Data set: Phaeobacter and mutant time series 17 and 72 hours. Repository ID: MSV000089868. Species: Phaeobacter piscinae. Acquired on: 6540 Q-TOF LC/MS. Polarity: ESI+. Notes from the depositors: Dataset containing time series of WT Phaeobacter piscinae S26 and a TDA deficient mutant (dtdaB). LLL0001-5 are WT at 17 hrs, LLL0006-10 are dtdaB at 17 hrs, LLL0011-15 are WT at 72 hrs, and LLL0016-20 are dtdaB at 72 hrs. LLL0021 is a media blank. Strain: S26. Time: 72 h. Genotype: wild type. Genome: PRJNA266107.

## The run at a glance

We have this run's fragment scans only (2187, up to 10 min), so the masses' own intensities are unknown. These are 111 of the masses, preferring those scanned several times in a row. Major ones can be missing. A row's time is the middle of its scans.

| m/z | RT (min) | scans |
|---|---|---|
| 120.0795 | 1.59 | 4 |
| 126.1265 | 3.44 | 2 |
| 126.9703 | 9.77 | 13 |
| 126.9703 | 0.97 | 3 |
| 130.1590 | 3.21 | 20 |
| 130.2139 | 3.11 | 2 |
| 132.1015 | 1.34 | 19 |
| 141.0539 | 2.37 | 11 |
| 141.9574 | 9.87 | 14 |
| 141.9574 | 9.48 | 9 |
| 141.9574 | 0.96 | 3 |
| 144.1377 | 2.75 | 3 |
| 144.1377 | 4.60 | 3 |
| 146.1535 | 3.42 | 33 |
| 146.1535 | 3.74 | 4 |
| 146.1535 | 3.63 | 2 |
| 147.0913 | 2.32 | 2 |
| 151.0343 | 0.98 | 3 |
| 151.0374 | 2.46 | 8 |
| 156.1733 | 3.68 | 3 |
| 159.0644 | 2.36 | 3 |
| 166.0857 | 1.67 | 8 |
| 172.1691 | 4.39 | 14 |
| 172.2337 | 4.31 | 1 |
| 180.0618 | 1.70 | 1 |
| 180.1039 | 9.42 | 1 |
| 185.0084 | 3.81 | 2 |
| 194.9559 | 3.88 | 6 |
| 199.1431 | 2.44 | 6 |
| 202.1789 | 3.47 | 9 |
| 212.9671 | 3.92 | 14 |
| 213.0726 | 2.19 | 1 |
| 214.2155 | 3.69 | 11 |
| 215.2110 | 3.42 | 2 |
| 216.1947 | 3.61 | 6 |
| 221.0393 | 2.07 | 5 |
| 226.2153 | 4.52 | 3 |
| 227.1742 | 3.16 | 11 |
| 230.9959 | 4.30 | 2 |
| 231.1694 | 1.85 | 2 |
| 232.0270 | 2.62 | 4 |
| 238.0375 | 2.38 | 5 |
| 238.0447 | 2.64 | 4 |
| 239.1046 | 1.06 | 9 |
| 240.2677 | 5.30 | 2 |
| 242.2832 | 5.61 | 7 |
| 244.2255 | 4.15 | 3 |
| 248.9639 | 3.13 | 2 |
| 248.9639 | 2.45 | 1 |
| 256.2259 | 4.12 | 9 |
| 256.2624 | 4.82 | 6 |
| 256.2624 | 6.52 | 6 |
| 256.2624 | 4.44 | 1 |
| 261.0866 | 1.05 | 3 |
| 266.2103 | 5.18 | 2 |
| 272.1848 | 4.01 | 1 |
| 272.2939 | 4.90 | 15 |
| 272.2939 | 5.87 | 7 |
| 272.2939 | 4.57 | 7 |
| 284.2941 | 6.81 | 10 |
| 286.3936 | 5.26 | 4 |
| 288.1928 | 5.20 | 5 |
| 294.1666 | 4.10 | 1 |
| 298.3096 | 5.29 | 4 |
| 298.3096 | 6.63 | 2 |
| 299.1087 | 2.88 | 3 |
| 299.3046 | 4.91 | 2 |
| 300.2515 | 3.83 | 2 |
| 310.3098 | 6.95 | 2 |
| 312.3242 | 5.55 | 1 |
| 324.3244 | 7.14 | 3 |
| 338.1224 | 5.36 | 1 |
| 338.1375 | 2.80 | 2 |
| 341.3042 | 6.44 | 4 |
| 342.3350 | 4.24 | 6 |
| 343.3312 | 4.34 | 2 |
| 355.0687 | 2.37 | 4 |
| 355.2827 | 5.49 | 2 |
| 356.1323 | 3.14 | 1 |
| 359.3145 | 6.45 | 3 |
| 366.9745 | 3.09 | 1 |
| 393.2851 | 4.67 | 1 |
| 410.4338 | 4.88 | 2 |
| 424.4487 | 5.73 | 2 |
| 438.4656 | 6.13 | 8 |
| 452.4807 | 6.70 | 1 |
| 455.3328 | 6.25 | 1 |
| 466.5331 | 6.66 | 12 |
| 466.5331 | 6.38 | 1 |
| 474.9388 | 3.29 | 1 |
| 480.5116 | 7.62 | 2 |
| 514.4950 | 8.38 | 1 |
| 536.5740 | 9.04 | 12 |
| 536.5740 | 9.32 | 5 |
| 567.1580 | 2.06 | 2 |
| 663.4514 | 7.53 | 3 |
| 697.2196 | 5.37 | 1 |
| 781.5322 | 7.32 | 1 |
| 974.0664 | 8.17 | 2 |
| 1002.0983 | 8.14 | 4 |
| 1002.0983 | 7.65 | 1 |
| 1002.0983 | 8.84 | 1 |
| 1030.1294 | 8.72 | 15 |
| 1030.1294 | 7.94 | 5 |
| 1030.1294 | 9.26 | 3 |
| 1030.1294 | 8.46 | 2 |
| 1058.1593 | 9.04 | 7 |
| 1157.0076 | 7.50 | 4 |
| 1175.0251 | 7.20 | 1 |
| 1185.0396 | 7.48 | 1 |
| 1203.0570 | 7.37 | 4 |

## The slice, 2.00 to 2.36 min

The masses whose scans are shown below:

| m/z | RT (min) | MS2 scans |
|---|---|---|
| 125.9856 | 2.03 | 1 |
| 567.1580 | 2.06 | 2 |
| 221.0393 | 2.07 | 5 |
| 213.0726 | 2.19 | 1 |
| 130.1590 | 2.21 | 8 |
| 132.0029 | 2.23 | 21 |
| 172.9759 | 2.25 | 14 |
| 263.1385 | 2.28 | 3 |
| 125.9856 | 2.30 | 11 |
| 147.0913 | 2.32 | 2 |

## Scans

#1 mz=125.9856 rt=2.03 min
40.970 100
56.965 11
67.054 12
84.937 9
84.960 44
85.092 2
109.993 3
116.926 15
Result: Reads as inorganic or metal-containing ion.

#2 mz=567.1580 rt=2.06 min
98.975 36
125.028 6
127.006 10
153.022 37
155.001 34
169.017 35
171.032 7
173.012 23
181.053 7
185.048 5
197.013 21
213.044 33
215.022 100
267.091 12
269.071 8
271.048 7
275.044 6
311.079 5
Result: Candidate ion formulas, none certain: C19H37O15P2+ 0.12.

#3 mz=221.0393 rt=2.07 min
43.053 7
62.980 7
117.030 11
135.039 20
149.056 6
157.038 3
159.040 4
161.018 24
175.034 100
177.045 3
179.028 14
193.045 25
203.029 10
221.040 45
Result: Losses from the precursor: CO to 193.045, CH2O2 to 175.034, C2H4O2 to 161.018, C3H2O3 to 135.039. Candidate ion formulas, none certain: C6H9N2O7+ 0.88. The first would be C6H8N2O7 as [M+H]+. If C6H9N2O7+: assigned ions: 203.029 C6H7N2O6+, 193.045 C5H9N2O6+, 175.034 C5H7N2O5+, 149.056 C4H9N2O4+, 135.039 C3H7N2O4+, 117.030 C3H5N2O3+, 43.053 C3H7+.

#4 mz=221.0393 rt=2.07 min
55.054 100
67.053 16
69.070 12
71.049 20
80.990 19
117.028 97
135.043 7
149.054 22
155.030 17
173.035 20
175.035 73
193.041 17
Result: Formula only (level 4): C6H8N2O7, [M+H]+.
Peak assignments:
55.054 = C4H7+
71.049 = C4H7O+
117.028 = C3H5N2O3+
149.054 = C4H9N2O4+ loss of C2O3
155.030 = C2H7N2O6+ loss of C4H2O
175.035 = C5H7N2O5+ loss of CH2O2

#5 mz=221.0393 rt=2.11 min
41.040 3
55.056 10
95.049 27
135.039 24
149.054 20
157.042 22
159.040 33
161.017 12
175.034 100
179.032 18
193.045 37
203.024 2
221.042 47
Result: Losses from the precursor: CO to 193.045, CH2O2 to 175.034, C3H2O3 to 135.039. Candidate ion formulas, none certain: C6H9N2O7+ 0.83; C8H14O3PS+ 0.14. The first would be C6H8N2O7 as [M+H]+. If C6H9N2O7+: fragments: 193.045 C5H9N2O6+, 175.034 C5H7N2O5+, 159.040 C5H7N2O4+.

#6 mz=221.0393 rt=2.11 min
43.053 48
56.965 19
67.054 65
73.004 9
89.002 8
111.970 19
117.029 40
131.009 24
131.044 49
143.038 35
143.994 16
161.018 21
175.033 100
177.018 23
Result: Losses from the precursor: CH2O2 to 175.033, C2H4O2 to 161.018. Small ions: 67.054 C5H7+, 43.053 C3H7+.

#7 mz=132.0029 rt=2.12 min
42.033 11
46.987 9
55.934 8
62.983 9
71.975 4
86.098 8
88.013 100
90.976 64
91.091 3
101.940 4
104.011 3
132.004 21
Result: Likely salt cluster ion: C3H4NO2Na2+. This scan alone may not settle the call.

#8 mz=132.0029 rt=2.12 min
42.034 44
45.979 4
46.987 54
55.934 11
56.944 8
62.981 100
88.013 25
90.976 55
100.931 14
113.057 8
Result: Reads as inorganic or metal-containing ion.

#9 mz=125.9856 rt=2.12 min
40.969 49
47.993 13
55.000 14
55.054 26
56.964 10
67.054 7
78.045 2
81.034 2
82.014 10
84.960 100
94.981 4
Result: Reads as inorganic or metal-containing ion.

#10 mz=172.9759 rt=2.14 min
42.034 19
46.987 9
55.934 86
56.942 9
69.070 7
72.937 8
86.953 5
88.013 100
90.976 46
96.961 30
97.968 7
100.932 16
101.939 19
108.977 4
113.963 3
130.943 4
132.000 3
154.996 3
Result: Reads as inorganic or metal-containing ion.

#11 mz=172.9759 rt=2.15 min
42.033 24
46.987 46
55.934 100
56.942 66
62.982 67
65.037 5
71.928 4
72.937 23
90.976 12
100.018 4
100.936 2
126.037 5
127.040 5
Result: Reads as inorganic or metal-containing ion.

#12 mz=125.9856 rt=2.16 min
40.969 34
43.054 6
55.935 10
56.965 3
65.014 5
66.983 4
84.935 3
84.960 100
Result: Reads as inorganic or metal-containing ion.

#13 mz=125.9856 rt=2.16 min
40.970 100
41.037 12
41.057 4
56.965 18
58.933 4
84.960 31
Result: Reads as inorganic or metal-containing ion.

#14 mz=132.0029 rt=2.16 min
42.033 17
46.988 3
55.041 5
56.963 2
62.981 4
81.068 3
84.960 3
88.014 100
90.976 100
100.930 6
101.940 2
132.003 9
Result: Likely salt cluster ion: C3H4NO2Na2+. This scan alone may not settle the call.

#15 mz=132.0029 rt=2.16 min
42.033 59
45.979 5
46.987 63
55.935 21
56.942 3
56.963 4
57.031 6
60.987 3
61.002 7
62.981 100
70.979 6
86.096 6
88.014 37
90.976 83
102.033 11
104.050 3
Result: Reads as inorganic or metal-containing ion.

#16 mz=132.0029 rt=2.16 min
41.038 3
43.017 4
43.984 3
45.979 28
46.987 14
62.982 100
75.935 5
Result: Reads as inorganic or metal-containing ion.

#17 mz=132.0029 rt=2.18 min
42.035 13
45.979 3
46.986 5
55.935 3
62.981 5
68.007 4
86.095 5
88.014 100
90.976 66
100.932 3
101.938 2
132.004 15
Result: Likely salt cluster ion: C3H4NO2Na2+. This scan alone may not settle the call.

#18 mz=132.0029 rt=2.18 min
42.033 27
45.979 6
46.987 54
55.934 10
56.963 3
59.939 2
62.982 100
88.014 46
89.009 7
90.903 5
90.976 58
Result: Reads as inorganic or metal-containing ion.

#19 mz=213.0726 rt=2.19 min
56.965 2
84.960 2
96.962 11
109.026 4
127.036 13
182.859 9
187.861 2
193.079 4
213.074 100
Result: Tentative composition C8H14NaO5+.

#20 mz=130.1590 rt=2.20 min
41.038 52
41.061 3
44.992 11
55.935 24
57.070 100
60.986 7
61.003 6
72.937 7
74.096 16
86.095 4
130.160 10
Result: Composition C8H20N+; not identified further. Class: Organonitrogen compounds.
Peak assignments:
41.038 = C3H5+
57.070 = C4H9+ loss of C4H11N
74.096 = C4H12N+ loss of C4H8
130.160 = C8H20N+ precursor

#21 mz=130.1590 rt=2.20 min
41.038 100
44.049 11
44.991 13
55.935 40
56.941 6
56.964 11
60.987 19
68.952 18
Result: Composition C8H20N+; not identified further. Class: Organonitrogen compounds.
Peak assignments:
41.038 = C3H5+
44.049 = C2H6N+ loss of C6H14

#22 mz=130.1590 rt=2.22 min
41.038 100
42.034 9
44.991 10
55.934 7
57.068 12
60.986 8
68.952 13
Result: Composition C8H20N+; not identified further. Class: Organonitrogen compounds.
Peak assignments:
41.038 = C3H5+

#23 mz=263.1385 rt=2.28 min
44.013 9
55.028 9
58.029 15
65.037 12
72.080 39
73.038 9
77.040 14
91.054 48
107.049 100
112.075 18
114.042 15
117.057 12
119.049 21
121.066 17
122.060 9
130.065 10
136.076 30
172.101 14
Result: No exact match. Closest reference: Cyclo(Tyr-Leu), CC(C)CC1NC(=O)C(Cc2ccc(O)cc2)NC1=O ([M+H]+ 277.1547), shifted by -14.0157 (-CH2). Likely C14H18N2O3, observed as [M+H]+. The formula is firmer than the structure.
Peak assignments:
44.013 = CH2NO+
58.029 = C2H4NO+
65.037 = C5H5+
72.080 = C4H10N+
91.054 = C7H7+
107.049 = C7H7O+
112.075 = C6H10NO+
119.049 = C8H7O+
122.060 = C7H8NO+
136.076 = C8H10NO+

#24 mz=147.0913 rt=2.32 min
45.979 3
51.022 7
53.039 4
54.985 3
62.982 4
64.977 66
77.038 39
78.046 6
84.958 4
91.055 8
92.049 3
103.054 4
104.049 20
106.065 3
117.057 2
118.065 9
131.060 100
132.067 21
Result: [M+H]+ of C9H10N2, probably Dimethylbenzimidazole, Cc1cc2nc[nH]c2cc1C. Class: Benzimidazoles.
Peak assignments:
51.022 = C4H3+ loss of C5H8N2
77.038 = C6H5+ phenyl
91.055 = C7H7+ loss of C2H4N2
104.049 = C7H6N+ loss of C2H5N
118.065 = C8H8N+ loss of CH3N
131.060 = C8H7N2+ loss of CH4
132.067 = C8H8N2+•
Ranked candidates for C9H10N2 [M+H]+:
Dimethylbenzimidazole, Cc1cc2nc[nH]c2cc1C (0.80)
4,7-dimethyl-3H-cyclopenta[d]pyrimidine, Cc1ccc2c(C)[nH]cnc1-2 (0.11)
other (0.09)

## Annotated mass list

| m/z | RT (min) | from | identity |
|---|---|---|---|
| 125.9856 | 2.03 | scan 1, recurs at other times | probably an inorganic or metal-containing ion (perhaps background, or a peak's tail) |
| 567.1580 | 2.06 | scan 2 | unassigned |
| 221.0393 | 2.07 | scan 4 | probably C6H8N2O7 [M+H]+ |
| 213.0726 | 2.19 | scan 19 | tentatively C8H14NaO5+ |
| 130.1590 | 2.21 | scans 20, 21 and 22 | C8H20N+ |
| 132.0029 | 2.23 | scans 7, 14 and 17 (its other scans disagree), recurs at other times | probably a salt cluster ion (perhaps background, or a peak's tail) |
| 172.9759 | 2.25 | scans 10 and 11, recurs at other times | probably an inorganic or metal-containing ion (perhaps background, or a peak's tail) |
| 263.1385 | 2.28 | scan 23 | probably C14H18N2O3 [M+H]+ |
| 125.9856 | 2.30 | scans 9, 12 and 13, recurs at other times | probably an inorganic or metal-containing ion (perhaps background, or a peak's tail) |
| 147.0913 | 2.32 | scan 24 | likely Dimethylbenzimidazole, C9H10N2 [M+H]+ |